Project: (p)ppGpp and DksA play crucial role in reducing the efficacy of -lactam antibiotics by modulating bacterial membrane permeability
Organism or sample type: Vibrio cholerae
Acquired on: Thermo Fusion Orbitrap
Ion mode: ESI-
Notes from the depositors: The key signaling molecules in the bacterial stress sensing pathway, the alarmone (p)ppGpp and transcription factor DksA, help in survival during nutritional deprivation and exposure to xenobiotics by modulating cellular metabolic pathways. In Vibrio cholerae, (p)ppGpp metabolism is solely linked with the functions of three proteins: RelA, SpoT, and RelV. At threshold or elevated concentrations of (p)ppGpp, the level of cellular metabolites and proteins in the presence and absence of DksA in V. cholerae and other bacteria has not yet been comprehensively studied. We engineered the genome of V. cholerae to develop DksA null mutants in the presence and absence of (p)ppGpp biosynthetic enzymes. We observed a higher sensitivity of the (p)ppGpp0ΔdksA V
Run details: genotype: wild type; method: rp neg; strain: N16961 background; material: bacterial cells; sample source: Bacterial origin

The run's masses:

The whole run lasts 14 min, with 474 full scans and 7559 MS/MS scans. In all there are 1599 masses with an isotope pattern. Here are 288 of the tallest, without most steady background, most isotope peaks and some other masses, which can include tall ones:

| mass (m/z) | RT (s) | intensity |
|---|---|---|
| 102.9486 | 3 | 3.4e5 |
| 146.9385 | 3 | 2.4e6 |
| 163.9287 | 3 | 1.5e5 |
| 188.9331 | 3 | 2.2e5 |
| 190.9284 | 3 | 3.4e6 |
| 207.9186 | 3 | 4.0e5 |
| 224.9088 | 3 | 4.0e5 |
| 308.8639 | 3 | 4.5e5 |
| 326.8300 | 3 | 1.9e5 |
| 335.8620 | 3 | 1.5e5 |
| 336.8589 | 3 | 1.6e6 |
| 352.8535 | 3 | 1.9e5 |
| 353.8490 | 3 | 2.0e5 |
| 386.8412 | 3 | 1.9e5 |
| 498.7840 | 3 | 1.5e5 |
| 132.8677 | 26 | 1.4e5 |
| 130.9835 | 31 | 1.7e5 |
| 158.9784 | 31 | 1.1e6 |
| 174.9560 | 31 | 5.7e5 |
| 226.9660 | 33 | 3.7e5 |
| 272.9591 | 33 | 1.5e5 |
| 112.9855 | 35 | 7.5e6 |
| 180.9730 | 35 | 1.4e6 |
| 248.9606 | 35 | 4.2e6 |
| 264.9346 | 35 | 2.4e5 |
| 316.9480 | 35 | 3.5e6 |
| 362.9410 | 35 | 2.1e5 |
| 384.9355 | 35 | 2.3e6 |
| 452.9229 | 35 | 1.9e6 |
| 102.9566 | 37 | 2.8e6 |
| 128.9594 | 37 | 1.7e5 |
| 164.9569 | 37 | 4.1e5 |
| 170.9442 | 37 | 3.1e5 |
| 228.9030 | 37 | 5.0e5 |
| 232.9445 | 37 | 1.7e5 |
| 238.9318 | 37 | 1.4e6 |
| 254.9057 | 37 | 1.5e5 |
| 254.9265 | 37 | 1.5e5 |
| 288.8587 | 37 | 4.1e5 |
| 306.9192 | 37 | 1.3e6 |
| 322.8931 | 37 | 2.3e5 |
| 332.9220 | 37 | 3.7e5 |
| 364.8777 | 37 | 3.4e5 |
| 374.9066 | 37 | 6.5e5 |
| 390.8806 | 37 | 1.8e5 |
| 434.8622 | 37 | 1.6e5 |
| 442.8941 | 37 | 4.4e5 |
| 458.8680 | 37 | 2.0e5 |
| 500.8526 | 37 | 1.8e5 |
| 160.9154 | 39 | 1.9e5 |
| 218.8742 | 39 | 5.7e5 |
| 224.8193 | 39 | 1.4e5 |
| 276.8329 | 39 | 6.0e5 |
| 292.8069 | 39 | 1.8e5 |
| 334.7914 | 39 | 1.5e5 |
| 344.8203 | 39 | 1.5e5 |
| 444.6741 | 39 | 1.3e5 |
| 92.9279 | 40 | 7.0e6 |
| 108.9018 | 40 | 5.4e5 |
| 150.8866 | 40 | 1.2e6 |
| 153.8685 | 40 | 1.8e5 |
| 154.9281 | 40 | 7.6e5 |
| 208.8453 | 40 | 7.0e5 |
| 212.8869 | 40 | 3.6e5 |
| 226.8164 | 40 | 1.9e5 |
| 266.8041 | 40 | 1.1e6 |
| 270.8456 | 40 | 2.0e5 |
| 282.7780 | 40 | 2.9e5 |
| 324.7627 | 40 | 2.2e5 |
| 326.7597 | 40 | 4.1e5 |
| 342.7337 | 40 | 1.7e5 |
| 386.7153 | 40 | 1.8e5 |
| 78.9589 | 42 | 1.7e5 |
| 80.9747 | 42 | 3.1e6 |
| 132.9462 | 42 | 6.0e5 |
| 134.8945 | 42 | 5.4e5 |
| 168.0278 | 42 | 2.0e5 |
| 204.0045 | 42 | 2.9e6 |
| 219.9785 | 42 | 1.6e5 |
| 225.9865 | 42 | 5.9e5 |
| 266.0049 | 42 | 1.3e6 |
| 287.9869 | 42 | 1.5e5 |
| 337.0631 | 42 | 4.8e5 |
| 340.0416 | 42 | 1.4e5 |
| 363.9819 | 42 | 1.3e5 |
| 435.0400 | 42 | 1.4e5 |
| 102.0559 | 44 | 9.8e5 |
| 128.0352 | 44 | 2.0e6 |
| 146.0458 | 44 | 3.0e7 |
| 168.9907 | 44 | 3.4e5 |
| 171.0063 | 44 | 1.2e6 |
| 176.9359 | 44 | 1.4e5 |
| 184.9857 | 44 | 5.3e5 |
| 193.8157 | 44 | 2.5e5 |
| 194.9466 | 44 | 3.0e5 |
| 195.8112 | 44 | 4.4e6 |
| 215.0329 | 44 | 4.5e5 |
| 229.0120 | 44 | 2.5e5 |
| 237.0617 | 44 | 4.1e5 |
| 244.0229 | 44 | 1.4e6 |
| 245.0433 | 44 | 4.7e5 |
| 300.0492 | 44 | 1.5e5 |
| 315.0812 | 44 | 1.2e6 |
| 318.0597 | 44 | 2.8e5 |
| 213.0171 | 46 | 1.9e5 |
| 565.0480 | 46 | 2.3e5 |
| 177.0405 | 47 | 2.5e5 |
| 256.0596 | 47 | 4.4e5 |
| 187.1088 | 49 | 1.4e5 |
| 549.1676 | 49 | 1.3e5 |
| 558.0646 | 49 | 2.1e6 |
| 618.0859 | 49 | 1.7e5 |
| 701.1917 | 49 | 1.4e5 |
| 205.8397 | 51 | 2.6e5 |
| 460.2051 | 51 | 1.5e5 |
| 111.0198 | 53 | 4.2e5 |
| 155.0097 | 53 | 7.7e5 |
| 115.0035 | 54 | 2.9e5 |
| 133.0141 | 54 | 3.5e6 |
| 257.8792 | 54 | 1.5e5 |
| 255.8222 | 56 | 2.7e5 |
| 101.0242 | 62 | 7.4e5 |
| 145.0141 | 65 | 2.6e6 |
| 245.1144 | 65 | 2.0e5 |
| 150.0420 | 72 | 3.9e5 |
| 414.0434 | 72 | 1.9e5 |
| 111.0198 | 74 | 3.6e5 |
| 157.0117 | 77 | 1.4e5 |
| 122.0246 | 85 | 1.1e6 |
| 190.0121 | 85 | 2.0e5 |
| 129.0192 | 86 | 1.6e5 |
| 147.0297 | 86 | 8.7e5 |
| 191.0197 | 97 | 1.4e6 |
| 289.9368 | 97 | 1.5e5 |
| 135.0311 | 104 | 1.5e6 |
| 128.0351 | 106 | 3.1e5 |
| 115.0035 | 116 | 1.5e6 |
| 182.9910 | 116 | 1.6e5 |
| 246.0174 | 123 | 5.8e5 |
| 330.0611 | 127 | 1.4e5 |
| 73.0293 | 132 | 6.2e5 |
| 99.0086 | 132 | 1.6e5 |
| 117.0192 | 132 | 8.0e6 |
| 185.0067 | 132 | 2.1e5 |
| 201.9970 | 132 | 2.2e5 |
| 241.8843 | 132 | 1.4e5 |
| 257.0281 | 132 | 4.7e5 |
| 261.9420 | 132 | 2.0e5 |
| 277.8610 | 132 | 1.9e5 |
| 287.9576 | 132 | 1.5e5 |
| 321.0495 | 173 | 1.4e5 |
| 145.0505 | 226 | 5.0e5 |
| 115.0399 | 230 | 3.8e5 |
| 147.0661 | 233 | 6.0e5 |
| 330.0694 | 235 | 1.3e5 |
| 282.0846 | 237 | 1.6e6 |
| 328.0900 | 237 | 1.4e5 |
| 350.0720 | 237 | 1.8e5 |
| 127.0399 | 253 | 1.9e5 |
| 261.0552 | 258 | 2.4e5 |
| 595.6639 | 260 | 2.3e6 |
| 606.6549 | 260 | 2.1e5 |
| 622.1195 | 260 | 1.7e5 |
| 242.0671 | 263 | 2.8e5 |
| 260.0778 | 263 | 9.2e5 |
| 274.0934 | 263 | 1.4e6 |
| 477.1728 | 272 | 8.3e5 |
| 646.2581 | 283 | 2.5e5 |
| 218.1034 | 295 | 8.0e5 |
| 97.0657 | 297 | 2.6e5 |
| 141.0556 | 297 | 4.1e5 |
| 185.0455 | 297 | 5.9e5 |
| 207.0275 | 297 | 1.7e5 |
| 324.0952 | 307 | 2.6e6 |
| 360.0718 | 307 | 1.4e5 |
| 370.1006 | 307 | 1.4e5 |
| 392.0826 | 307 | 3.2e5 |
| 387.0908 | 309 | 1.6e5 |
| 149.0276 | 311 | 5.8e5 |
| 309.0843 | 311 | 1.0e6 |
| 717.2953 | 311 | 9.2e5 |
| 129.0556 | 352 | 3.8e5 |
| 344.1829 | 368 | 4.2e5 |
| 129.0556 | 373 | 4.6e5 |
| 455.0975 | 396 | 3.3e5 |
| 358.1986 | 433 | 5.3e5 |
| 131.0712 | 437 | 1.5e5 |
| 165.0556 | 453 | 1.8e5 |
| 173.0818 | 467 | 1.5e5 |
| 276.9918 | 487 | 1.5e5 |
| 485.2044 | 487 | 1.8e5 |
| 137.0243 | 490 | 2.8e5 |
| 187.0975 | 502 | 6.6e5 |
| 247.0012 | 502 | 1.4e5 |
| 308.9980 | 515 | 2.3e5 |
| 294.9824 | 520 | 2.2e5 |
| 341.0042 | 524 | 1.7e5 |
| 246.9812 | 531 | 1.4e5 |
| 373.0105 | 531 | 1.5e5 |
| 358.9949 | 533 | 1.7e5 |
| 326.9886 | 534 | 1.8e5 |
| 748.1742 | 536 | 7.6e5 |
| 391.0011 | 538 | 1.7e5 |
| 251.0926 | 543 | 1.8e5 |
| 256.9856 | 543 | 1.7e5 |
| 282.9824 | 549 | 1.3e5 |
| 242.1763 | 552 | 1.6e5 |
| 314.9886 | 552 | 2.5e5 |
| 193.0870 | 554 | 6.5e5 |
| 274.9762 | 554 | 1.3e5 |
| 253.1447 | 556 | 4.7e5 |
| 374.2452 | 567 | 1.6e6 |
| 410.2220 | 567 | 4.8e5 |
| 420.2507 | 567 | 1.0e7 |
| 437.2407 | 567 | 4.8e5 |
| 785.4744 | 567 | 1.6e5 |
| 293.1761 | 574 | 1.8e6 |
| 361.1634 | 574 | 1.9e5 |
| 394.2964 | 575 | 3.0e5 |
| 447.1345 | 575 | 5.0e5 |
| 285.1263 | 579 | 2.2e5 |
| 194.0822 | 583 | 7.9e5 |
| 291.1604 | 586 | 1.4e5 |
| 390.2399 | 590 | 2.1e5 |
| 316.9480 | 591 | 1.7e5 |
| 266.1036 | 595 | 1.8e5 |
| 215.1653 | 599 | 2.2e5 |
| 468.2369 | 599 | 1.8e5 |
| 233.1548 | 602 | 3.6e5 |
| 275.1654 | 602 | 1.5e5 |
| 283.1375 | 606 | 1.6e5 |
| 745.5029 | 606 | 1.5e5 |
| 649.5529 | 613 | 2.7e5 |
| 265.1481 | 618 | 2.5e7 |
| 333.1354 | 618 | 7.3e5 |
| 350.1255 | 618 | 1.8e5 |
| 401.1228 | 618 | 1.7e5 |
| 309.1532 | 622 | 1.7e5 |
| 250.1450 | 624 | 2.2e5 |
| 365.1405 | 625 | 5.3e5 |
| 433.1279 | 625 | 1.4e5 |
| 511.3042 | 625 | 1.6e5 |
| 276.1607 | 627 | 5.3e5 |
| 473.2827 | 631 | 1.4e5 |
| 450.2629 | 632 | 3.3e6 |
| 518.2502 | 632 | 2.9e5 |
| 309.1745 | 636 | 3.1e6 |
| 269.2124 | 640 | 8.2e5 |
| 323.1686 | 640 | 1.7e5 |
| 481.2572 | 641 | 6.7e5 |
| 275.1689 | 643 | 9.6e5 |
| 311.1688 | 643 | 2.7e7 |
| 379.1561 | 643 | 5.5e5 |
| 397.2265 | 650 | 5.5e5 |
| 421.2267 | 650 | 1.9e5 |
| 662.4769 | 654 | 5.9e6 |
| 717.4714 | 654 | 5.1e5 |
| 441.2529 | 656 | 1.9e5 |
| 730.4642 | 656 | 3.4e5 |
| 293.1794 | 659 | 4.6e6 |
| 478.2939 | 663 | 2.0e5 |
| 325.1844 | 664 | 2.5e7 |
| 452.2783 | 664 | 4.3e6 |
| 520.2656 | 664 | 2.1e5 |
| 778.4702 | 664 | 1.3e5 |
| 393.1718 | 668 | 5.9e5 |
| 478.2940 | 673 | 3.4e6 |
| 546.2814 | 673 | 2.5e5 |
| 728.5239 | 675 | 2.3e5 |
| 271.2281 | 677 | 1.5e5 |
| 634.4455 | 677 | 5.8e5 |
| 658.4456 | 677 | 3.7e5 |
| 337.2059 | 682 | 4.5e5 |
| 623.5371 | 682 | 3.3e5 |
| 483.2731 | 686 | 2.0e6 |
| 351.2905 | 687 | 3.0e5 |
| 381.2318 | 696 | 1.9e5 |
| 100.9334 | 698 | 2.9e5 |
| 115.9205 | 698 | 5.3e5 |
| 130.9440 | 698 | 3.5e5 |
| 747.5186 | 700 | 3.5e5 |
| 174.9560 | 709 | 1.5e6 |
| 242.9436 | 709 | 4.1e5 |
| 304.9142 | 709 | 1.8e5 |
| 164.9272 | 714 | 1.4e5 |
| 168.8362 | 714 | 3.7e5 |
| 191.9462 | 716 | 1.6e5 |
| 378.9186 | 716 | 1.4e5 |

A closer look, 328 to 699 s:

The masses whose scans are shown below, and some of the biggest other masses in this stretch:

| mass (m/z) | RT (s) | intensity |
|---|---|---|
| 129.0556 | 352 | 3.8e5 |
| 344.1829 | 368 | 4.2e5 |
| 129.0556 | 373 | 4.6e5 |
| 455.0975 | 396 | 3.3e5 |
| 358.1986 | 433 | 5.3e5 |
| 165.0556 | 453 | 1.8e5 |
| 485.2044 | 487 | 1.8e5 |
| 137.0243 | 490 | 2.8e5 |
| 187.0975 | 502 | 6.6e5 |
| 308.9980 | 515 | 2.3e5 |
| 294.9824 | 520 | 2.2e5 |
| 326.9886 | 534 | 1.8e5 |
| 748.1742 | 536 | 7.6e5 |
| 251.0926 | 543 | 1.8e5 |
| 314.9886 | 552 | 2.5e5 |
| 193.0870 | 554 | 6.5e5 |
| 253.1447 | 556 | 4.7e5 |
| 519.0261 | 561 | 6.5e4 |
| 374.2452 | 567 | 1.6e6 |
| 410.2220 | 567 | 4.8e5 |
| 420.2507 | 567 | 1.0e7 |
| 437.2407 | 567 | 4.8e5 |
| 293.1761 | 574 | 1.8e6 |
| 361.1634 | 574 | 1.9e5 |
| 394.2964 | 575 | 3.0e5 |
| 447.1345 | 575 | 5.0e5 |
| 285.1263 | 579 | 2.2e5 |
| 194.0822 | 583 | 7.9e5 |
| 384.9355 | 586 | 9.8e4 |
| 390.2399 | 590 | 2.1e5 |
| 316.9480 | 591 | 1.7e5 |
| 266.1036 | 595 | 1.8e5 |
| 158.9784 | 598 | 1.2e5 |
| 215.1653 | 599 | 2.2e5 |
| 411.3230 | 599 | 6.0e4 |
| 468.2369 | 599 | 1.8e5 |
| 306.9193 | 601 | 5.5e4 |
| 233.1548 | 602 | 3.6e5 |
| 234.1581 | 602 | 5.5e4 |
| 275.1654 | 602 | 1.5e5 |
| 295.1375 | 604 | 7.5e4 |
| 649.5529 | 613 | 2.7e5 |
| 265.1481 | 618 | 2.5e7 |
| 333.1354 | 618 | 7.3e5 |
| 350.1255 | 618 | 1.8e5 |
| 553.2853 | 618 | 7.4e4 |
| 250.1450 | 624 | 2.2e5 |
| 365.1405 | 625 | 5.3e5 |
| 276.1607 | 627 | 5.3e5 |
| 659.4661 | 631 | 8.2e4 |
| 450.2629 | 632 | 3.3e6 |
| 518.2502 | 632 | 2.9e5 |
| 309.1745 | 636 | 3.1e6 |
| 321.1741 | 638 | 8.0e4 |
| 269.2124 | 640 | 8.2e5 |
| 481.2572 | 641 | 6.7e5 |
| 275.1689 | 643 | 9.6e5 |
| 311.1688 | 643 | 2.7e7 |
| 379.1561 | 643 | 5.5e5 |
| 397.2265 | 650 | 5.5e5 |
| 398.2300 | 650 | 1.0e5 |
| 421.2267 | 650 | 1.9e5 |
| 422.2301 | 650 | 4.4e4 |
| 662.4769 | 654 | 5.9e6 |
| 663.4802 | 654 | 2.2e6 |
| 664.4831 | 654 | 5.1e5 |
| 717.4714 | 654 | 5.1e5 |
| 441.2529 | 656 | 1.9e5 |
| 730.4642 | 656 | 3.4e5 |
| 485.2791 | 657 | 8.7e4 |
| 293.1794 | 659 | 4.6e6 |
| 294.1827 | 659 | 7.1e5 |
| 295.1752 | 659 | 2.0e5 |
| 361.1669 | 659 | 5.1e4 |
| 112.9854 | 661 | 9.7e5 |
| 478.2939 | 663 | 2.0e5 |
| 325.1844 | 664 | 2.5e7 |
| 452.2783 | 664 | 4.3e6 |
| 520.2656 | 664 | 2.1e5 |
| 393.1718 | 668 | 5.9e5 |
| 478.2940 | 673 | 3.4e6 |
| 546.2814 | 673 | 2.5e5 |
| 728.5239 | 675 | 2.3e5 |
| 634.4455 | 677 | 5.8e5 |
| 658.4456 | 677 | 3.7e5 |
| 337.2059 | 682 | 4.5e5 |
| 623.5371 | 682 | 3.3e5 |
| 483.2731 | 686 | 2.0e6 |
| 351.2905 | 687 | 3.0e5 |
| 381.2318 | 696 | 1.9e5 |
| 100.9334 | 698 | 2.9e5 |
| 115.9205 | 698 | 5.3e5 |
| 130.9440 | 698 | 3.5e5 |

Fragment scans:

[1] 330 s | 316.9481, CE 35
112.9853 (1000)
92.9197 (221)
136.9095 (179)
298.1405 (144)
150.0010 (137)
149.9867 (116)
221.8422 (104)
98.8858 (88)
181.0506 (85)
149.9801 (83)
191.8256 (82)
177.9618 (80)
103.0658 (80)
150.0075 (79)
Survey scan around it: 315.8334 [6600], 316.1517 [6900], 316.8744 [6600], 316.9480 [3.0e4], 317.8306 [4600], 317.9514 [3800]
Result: Likely inorganic or metal-containing ion.

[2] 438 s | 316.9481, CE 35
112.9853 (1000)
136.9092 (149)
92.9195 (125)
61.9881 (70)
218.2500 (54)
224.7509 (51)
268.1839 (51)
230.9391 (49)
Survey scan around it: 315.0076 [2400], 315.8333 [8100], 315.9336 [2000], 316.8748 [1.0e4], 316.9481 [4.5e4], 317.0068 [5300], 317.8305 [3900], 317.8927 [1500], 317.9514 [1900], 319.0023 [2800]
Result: Likely inorganic or metal-containing ion.

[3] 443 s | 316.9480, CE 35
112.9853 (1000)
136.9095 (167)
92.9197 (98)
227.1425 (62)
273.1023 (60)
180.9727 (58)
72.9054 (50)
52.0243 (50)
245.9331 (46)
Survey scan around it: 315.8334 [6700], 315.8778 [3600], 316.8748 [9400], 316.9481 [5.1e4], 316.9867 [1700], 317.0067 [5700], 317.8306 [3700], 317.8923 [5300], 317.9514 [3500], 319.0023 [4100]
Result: Likely inorganic or metal-containing ion.

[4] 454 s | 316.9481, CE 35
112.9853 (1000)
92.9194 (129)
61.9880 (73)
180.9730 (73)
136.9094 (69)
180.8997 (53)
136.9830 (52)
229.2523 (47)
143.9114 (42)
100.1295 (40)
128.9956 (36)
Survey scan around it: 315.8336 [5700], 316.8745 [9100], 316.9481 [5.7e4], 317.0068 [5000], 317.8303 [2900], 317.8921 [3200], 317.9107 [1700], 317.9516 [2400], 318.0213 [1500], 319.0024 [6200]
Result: Likely inorganic or metal-containing ion.

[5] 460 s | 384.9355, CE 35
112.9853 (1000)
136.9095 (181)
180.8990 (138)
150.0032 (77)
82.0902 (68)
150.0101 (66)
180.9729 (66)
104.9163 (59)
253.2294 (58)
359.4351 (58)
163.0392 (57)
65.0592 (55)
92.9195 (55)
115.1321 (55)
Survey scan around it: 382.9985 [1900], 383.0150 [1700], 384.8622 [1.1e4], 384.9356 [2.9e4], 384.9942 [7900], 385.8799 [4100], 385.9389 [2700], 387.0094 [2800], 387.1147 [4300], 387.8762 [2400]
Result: Likely inorganic or metal-containing ion.

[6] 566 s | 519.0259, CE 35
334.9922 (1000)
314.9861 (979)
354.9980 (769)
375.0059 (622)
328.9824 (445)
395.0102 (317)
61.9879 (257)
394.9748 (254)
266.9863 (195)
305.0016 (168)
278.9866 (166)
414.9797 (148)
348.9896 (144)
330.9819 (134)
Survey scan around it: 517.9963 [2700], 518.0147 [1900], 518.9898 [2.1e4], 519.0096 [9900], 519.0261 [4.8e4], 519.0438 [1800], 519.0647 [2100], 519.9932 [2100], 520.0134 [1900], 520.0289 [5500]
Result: Formula candidates: C12H16N4O17P- 0.11.

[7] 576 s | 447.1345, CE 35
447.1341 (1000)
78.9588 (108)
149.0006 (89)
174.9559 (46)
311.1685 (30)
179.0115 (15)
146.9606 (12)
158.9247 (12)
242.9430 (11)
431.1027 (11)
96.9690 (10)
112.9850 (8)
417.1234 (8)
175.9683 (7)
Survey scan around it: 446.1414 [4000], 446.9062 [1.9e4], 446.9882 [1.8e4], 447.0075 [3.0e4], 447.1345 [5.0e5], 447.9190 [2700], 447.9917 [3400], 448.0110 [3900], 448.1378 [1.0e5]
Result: Level 4: C19H29O8P2-.
Assigned peaks:
78.9588 O3P-
96.9690 H2O4P-
149.0006 C4H6O4P-
174.9559 CH5O6P2-
179.0115 C5H8O5P-
417.1234 C18H27O7P2- (CH2O lost)
431.1027 C18H25O8P2- (CH4 lost)
447.1341 C19H29O8P2- precursor

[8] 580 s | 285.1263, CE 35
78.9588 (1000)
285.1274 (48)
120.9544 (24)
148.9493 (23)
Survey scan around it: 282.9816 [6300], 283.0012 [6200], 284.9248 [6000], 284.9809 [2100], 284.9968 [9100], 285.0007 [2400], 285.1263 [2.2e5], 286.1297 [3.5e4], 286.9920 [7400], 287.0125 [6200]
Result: C14H22O4P-; most likely C14H23O4P as [M-H]-. No structure assigned. Class: Organic phosphoric acids and derivatives.
Assigned peaks:
78.9588 O3P-
285.1274 C14H22O4P- precursor
Possible structures for C14H23O4P [M-H]- (probability):
(4-octylphenyl) dihydrogen phosphate, CCCCCCCCc1ccc(OP(=O)(O)O)cc1 0.12
(2,4-ditert-butylphenyl) dihydrogen phosphate, CC(C)(C)c1ccc(OP(=O)(O)O)c(C(C)(C)C)c1 0.06
not listed 0.82

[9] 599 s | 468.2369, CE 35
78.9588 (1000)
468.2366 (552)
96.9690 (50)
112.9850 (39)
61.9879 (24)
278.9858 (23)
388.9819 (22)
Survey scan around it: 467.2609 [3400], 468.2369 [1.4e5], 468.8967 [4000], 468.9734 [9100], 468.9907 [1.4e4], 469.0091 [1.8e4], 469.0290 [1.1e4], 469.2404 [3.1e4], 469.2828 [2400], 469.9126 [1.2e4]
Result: Tentatively the lipid LPE 14:1 (C19H38NO7P, [M+HCOO]-). This ion alone may not settle the call.
Assigned peaks:
78.9588 O3P-
96.9690 H2O4P-
468.2366 C20H39NO9P- precursor

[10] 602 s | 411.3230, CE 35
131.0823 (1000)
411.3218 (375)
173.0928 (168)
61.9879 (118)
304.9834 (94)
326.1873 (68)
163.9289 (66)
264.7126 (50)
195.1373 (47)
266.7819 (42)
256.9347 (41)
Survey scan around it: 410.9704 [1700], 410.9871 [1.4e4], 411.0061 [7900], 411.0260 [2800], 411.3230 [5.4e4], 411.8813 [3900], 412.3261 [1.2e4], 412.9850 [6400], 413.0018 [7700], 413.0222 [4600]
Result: Ion formula C23H43N2O4-; adduct and structure open.
Assigned peaks:
131.0823 C5H11N2O2-
173.0928 C7H13N2O3-
411.3218 C23H43N2O4- precursor

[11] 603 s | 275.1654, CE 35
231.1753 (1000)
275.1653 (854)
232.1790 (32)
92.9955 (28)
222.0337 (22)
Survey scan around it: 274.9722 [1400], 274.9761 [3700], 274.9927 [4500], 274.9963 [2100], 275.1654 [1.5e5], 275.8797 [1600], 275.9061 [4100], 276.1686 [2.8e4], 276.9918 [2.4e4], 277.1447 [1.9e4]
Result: C17H23O3-; most likely C17H24O3 as [M-H]-. No structure assigned.
Assigned peaks:
231.1753 C16H23O- (CO2 lost)
275.1653 C17H23O3- precursor
Possible structures for C17H24O3 [M-H]- (probability):
3,5-Di-tert-butyl-4-hydroxycinnamic acid, (E)-, CC(C)(C)c1cc(C=CC(=O)O)cc(C(C)(C)C)c1O 0.13
not listed 0.87

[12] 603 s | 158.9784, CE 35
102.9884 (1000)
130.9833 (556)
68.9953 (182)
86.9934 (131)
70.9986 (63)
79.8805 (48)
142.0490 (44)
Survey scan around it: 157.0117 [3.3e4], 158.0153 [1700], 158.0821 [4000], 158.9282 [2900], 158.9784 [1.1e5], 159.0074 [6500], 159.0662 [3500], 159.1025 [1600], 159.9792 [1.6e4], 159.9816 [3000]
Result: Likely magnesium adduct ion: MgC3H3O6-.

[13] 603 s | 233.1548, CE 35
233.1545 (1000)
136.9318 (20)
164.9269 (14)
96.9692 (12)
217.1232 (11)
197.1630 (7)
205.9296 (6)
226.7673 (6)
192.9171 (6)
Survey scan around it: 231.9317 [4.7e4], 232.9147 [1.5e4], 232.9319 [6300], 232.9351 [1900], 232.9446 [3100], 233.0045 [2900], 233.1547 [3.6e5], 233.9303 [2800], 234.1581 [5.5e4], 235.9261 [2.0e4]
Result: Ion formula C15H21O2-; adduct and structure open. This scan alone may not settle the call.

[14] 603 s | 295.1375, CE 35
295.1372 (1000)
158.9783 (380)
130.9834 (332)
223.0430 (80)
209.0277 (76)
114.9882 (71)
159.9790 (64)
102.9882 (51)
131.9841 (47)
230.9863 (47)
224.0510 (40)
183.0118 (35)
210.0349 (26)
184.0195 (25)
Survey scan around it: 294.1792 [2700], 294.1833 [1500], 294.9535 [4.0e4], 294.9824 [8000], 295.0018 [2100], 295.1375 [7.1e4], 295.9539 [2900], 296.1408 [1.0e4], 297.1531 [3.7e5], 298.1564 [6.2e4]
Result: C16H23O3S-; most likely C16H24O3S as [M-H]-. No structure assigned.

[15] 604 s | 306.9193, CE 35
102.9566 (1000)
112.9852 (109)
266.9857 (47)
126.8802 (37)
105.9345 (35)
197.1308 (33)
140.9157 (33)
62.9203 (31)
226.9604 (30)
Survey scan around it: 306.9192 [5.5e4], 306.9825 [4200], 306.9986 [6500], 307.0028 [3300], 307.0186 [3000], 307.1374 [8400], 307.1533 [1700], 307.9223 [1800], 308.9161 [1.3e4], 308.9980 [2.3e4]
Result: Likely inorganic or metal-containing ion.

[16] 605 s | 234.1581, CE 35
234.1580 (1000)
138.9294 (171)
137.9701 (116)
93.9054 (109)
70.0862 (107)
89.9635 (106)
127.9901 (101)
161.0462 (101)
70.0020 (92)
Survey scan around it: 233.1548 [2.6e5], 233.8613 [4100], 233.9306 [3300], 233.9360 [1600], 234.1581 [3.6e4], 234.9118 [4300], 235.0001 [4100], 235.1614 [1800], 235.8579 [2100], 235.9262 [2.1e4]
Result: Best ion formula, uncertain: C15H21O2-. What was isolated is the M+1 isotope of that ion.

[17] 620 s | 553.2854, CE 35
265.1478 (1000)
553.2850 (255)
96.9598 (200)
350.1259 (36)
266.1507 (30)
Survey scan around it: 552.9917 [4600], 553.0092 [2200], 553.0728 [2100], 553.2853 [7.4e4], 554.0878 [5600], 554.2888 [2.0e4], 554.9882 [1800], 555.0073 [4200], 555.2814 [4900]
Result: Ion formula C24H50NaO8S2-; adduct and structure open. This ion alone may not settle the call.
Assigned peaks:
96.9598 HO4S-
265.1478 C12H25O4S-
553.2850 C24H50NaO8S2- precursor

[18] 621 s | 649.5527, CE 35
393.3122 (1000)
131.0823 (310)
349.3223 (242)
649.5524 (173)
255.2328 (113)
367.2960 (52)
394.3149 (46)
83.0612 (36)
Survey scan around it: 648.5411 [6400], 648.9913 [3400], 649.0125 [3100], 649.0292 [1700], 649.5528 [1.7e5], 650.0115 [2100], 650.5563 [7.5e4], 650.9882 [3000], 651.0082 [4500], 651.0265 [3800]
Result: Ion formula C39H73N2O5-; adduct and structure open.
Assigned peaks:
131.0823 C5H11N2O2-
255.2328 C16H31O2-
349.3223 C22H41N2O-
367.2960 C21H39N2O3-
393.3122 C23H41N2O3-
649.5524 C39H73N2O5- precursor

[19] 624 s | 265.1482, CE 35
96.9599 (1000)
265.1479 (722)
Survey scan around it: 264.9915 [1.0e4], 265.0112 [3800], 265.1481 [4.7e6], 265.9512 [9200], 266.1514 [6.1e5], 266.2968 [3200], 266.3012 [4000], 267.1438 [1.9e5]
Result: Dodecyl sulfate, CCCCCCCCCCCCOS(=O)(=O)O or a close isomer (C12H26O4S, [M-H]-).
Assigned peaks:
96.9599 HO4S-
265.1479 C12H25O4S- precursor

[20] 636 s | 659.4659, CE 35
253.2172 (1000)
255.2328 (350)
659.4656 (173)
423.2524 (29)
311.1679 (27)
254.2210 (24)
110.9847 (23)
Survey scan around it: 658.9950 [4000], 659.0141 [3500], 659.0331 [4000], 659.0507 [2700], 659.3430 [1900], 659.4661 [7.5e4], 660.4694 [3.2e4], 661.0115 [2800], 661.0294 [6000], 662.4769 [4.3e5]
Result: C36H68O8P-; most likely C36H69O8P as [M-H]-. No structure assigned. Class: Glycerophospholipids.
Assigned peaks:
253.2172 C16H29O2-
255.2328 C16H31O2-
659.4656 C36H68O8P- precursor
Possible structures for C36H69O8P [M-H]- (probability):
CCCCC=CCCCCCCCCCC(=O)OC(COC(=O)CCCCCCCCCCCCCCC)COP(=O)(O)OC 0.29
not listed 0.71

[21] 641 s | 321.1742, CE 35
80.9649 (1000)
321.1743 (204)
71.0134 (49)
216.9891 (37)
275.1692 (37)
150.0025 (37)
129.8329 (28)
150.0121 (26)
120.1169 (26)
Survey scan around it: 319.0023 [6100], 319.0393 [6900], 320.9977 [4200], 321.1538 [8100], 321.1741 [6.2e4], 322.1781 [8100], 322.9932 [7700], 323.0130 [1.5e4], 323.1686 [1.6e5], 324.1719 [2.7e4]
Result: Ion formula C15H29O5S-; adduct and structure open.
Assigned peaks:
71.0134 C3H3O2-
80.9649 HO3S-
321.1743 C15H29O5S- precursor

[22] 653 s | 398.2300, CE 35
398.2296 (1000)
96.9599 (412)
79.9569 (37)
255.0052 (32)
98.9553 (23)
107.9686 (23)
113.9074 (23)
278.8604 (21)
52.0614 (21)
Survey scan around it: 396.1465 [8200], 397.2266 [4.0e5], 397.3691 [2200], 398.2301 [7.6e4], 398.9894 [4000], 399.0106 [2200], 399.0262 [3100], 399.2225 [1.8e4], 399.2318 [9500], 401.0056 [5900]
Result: Ion formula C18H37O7S-; adduct and structure open. Class: Organic sulfuric acids and derivatives. What was isolated is the M+1 isotope of that ion.

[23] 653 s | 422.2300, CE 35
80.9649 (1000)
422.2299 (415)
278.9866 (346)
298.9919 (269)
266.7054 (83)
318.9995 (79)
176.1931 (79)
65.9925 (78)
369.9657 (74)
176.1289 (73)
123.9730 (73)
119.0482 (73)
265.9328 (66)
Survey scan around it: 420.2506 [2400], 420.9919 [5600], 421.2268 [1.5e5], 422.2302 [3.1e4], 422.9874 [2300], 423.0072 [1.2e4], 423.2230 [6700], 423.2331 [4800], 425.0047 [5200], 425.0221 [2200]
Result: C20H37O7S-; most likely C20H38O7S as [M-H]-. No structure assigned. What was isolated is the M+1 isotope of that ion.

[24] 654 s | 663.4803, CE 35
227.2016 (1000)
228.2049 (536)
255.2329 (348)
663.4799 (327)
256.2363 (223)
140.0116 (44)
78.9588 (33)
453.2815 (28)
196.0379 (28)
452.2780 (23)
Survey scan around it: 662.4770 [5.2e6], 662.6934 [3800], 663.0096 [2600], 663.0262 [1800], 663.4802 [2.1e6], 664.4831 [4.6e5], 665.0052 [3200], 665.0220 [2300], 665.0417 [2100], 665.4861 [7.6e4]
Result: Lipid PE 30:0 (C35H70NO8P, [M-H]-); chains and positions are not fixed. What was isolated is the M+1 isotope of that ion.

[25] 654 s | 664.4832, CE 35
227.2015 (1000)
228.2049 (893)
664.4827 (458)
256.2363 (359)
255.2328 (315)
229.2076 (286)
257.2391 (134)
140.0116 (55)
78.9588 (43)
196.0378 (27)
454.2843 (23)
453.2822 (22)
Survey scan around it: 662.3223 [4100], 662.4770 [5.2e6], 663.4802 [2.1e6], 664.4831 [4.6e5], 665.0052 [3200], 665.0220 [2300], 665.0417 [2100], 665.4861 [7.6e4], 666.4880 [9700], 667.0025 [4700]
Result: Best ion formula, uncertain: C35H69NO8P-. What was isolated is the M+2 isotope of that ion.

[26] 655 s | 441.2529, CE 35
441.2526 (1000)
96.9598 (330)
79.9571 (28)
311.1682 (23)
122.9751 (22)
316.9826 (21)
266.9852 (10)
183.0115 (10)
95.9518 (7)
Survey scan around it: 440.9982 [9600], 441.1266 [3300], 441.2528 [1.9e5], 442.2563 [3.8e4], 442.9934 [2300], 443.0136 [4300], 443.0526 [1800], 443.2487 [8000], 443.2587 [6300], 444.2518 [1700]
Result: [M-H]- of C20H42O8S; a weak lead is CCCCCCCCCCCCOCCOCCOCCOCCOS(=O)(=O)O or something close to it. Class: Organic sulfuric acids and derivatives.
Assigned peaks:
96.9598 HO4S-
122.9751 C2H3O4S-
311.1682 C17H27O3S-
441.2526 C20H41O8S- precursor

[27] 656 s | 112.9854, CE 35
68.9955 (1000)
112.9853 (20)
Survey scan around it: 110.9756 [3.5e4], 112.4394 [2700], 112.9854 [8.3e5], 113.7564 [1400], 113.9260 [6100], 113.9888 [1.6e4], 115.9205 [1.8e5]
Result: [M-H]- of C2HF3O2, probably Trifluoroacetic acid, O=C(O)C(F)(F)F.
Assigned peaks:
68.9955 CF3- (CO2 lost)
112.9853 C2F3O2- precursor
Possible structures for C2HF3O2 [M-H]- (probability):
Trifluoroacetic acid, O=C(O)C(F)(F)F 0.81
not listed 0.19

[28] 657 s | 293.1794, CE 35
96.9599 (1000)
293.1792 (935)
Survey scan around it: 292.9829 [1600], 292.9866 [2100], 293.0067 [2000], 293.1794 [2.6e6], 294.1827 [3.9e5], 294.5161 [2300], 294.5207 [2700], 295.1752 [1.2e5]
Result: C14H29O4S-; most likely C14H30O4S as [M-H]-. No structure assigned. Class: Organic sulfuric acids and derivatives.
Assigned peaks:
96.9599 HO4S-
293.1792 C14H29O4S- precursor

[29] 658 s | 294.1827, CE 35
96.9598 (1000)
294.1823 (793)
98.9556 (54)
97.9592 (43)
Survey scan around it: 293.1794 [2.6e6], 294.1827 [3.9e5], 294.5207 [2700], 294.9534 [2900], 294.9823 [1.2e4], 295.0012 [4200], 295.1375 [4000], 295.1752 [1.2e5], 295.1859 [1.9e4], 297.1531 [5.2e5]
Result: C14H29O4S-; most likely C14H30O4S as [M-H]-. No structure assigned. What was isolated is the M+1 isotope of that ion.

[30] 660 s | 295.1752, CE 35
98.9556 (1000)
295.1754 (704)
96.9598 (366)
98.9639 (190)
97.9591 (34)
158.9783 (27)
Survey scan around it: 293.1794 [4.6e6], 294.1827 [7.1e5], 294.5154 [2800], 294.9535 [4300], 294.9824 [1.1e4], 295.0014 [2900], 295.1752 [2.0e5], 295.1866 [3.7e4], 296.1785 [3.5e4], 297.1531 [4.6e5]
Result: Likely inorganic or metal-containing ion.

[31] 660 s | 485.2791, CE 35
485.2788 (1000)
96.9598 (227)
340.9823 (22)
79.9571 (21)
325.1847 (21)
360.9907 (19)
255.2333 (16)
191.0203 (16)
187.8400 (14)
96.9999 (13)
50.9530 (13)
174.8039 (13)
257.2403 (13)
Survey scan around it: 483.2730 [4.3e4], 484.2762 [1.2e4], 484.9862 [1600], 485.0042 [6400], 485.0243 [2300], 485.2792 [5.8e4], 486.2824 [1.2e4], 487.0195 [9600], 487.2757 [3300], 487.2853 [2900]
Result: C22H45O9S-; most likely C22H46O9S as [M-H]-. No structure assigned. Class: Organic sulfuric acids and derivatives. This scan alone may not settle the call.
Assigned peaks:
96.9598 HO4S-
191.0203 C6H7O7-
255.2333 C16H31O2-
485.2788 C22H45O9S- precursor
Possible structures for C22H46O9S [M-H]- (probability):
C12-alkyl-5-ethoxy-sulfate, CCCCCCCCCCCCOCCOCCOCCOCCOCCOS(=O)(=O)O 0.46
not listed 0.54

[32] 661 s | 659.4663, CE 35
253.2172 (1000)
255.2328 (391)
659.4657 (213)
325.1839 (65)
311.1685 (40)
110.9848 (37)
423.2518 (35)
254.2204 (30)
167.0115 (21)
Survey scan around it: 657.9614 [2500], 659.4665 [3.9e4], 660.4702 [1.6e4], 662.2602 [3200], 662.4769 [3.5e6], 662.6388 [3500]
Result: C36H68O8P-; most likely C36H69O8P as [M-H]-. No structure assigned.
Assigned peaks:
253.2172 C16H29O2-
255.2328 C16H31O2-
659.4657 C36H68O8P- precursor
Possible structures for C36H69O8P [M-H]- (probability):
CCCCC=CCCCCCCCCCC(=O)OC(COC(=O)CCCCCCCCCCCCCCC)COP(=O)(O)OC 0.29
not listed 0.71

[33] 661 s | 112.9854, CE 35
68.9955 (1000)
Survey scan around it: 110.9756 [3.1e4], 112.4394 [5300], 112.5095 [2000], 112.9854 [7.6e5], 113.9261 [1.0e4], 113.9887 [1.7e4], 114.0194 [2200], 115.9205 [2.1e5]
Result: [M-H]- of C2HF3O2, probably Trifluoroacetic acid, O=C(O)C(F)(F)F. Class: Carboxylic acids and derivatives.
Assigned peaks:
68.9955 CF3- (CO2 lost)
Possible structures for C2HF3O2 [M-H]- (probability):
Trifluoroacetic acid, O=C(O)C(F)(F)F 0.81
not listed 0.19

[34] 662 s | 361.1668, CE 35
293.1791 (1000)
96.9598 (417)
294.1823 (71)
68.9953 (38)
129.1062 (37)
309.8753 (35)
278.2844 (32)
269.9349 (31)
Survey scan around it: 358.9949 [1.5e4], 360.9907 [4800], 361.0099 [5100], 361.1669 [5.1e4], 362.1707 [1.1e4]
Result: Comes out with scan 28, and the two masses fit one molecule, C14H30O4S, as [M-H]- there and [M-H+HCOONa]- here. That would make the ion C15H30NaO6S-.
Assigned peaks:
96.9598 HO4S-
293.1791 C14H29O4S- (CHNaO2 lost)

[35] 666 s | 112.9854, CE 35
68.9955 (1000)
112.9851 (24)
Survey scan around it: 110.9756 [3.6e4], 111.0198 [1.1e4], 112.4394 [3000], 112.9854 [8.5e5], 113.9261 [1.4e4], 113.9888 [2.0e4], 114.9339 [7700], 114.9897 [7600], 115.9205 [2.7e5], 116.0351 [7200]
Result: [M-H]- of C2HF3O2, probably Trifluoroacetic acid, O=C(O)C(F)(F)F. Class: Carboxylic acids and derivatives. This scan alone may not settle the call.
Assigned peaks:
68.9955 CF3- (CO2 lost)
112.9851 C2F3O2- precursor
Possible structures for C2HF3O2 [M-H]- (probability):
Trifluoroacetic acid, O=C(O)C(F)(F)F 0.77
not listed 0.23

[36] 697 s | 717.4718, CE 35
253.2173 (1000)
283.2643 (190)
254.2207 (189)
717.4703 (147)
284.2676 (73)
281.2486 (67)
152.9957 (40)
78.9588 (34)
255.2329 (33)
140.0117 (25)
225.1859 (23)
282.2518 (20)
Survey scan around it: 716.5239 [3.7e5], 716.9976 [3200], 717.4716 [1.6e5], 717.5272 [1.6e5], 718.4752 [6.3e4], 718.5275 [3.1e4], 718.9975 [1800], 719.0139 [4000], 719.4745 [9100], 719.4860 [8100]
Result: Ion formula C38H70O10P-; adduct and structure open.
Assigned peaks:
253.2173 C16H29O2-
281.2486 C18H33O2-
283.2643 C18H35O2-
717.4703 C38H70O10P- precursor

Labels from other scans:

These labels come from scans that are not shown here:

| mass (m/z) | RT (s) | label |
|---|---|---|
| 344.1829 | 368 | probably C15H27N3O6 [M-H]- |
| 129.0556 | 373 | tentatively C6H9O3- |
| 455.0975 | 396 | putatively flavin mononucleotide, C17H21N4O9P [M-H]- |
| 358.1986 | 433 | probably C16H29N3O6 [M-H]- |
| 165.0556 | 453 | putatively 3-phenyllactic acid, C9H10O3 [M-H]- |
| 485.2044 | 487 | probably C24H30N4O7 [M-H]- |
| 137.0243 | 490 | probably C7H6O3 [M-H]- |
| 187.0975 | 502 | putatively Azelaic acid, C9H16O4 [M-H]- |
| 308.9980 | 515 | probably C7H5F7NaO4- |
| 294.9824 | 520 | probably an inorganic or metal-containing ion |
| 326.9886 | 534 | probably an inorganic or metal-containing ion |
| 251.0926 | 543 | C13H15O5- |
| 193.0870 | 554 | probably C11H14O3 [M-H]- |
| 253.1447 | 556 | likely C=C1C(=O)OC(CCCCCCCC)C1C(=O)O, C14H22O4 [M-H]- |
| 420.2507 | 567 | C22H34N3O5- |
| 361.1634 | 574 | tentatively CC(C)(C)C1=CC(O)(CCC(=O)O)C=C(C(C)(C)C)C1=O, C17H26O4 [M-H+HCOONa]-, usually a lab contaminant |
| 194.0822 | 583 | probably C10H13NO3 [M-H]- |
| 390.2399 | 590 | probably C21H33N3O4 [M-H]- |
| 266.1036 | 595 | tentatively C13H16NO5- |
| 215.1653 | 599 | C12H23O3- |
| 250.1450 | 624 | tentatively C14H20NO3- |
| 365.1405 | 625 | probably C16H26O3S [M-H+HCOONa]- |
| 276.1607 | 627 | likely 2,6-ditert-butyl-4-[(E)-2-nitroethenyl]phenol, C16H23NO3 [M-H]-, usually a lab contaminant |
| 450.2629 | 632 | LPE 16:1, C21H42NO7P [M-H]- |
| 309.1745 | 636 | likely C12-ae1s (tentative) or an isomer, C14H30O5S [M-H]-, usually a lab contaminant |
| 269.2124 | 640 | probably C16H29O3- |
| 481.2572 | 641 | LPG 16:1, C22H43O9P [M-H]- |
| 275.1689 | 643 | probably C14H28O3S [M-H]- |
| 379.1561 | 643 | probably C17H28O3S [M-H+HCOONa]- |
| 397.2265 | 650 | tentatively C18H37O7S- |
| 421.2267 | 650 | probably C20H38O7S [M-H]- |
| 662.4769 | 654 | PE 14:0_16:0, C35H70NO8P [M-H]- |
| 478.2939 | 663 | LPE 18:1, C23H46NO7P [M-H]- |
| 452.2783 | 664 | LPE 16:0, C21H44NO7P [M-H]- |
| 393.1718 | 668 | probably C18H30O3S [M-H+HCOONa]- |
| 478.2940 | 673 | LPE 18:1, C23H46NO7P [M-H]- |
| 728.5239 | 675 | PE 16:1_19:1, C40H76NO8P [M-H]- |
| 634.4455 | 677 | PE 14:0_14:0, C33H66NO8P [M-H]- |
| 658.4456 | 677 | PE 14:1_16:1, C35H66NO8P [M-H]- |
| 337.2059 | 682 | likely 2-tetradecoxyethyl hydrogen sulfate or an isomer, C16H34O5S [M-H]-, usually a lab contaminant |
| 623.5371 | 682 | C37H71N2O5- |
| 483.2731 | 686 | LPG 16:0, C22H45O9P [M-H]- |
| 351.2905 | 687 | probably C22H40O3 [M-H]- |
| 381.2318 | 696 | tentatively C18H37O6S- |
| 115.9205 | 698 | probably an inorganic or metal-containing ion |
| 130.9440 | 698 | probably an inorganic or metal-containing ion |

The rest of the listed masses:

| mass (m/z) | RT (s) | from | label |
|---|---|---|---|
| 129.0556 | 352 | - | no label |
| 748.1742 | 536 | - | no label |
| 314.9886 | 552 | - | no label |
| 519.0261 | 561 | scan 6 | no label |
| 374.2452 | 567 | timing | probably [M-H]- of the molecule that gives 420.2507 (C21H33N3O3) |
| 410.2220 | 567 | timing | probably [M+Cl]- of the molecule that gives 420.2507 (C21H33N3O3) |
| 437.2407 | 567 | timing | probably [M+NO3]- of the molecule that gives 420.2507 (C21H33N3O3) |
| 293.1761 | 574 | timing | probably [M-H]- of the molecule that gives 361.1634 (tentatively CC(C)(C)C1=CC(O)(CCC(=O)O)C=C(C(C)(C)C)C1=O), usually a lab contaminant |
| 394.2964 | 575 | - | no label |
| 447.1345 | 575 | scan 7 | C19H29O8P2- |
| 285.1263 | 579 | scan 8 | probably C14H23O4P [M-H]- |
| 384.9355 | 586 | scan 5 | probably an inorganic or metal-containing ion |
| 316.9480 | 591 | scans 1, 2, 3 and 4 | probably an inorganic or metal-containing ion |
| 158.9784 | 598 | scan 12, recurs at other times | probably a magnesium adduct ion (perhaps background, or a peak's tail) |
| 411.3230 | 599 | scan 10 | C23H43N2O4- |
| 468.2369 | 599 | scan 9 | tentatively LPE 14:1, C19H38NO7P [M+HCOO]- |
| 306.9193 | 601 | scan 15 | probably an inorganic or metal-containing ion |
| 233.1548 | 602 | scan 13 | probably C15H21O2- |
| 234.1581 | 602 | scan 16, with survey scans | probably an isotope peak of 233.1548 |
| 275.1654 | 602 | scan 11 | probably C17H24O3 [M-H]- |
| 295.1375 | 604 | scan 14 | probably C16H24O3S [M-H]- |
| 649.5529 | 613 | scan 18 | C39H73N2O5- |
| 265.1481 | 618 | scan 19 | Dodecyl sulfate or an isomer, C12H26O4S [M-H]-, usually a lab contaminant |
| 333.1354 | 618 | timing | probably [M-H+HCOONa]- of the molecule that gives 265.1481 (Dodecyl sulfate or an isomer), usually a lab contaminant |
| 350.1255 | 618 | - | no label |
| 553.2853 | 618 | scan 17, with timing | probably [2M+Na-2H]- of the molecule that gives 265.1481 (Dodecyl sulfate or an isomer), usually a lab contaminant |
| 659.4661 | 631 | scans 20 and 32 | probably C36H69O8P [M-H]- |
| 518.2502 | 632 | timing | probably [M-H+HCOONa]- of the molecule that gives 450.2629 (LPE 16:1) |
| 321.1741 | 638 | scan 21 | C15H29O5S- |
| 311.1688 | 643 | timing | probably [M-H]- of the molecule that gives 379.1561 (C17H28O3S) |
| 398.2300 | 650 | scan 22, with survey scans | probably an isotope peak of 397.2265 |
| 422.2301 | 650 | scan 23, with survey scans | probably an isotope peak of 421.2267 |
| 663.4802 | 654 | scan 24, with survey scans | probably an isotope peak of 662.4769 |
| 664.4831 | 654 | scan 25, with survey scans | probably an isotope peak of 662.4769 |
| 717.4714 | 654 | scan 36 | C38H70O10P- |
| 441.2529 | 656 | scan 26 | tentatively CCCCCCCCCCCCOCCOCCOCCOCCOS(=O)(=O)O or an isomer, C20H42O8S [M-H]-, usually a lab contaminant |
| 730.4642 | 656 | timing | probably [M-H+HCOONa]- of the molecule that gives 662.4769 (PE 14:0_16:0) |
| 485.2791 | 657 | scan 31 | probably C22H46O9S [M-H]- |
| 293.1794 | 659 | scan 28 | probably C14H30O4S [M-H]- |
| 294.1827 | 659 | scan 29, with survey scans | probably an isotope peak of 293.1794 |
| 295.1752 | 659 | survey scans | probably an isotope peak of 293.1794 |
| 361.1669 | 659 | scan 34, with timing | probably [M-H+HCOONa]- of the molecule that gives 293.1794 (C14H30O4S) |
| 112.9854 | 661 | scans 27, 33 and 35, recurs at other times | likely Trifluoroacetic acid, C2HF3O2 [M-H]-, usually a lab contaminant (perhaps background, or a peak's tail) |
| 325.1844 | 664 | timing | probably [M-H]- of the molecule that gives 393.1718 (C18H30O3S) |
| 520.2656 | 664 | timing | probably [M-H+HCOONa]- of the molecule that gives 452.2783 (LPE 16:0) |
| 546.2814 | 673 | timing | probably [M-H+HCOONa]- of the molecule that gives 478.2940 (LPE 18:1) |
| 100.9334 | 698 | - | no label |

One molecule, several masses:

- At 567 s, 4 masses probably come from one molecule, C21H33N3O3: 420.2507 [M+HCOO]-, 374.2452 [M-H]-, 410.2220 [M+Cl]- and 437.2407 [M+NO3]-.
- At 574 s, 2 masses probably come from one molecule, tentatively CC(C)(C)C1=CC(O)(CCC(=O)O)C=C(C(C)(C)C)C1=O (C17H26O4), usually a lab contaminant: 361.1634 [M-H+HCOONa]- and 293.1761 [M-H]-.
- At 618 s, 3 masses probably come from one molecule, Dodecyl sulfate or an isomer (C12H26O4S), usually a lab contaminant: 265.1481 [M-H]-, 333.1354 [M-H+HCOONa]- and 553.2853 [2M+Na-2H]-.
- At 632 s, 2 masses probably come from one molecule, LPE 16:1 (C21H42NO7P): 450.2629 [M-H]- and 518.2502 [M-H+HCOONa]-.
- At 643 s, 2 masses probably come from one molecule, C17H28O3S: 379.1561 [M-H+HCOONa]- and 311.1688 [M-H]-.
- At 654 s, 2 masses probably come from one molecule, PE 14:0_16:0 (C35H70NO8P): 662.4769 [M-H]- and 730.4642 [M-H+HCOONa]-.
- At 659 s, 2 masses probably come from one molecule, C14H30O4S: 293.1794 [M-H]- and 361.1669 [M-H+HCOONa]-.
- At 664 s, 2 masses probably come from one molecule, LPE 16:0 (C21H44NO7P): 452.2783 [M-H]- and 520.2656 [M-H+HCOONa]-.
- At 668 s, 2 masses probably come from one molecule, C18H30O3S: 393.1718 [M-H+HCOONa]- and 325.1844 [M-H]-.
- At 673 s, 2 masses probably come from one molecule, LPE 18:1 (C23H46NO7P): 478.2940 [M-H]- and 546.2814 [M-H+HCOONa]-.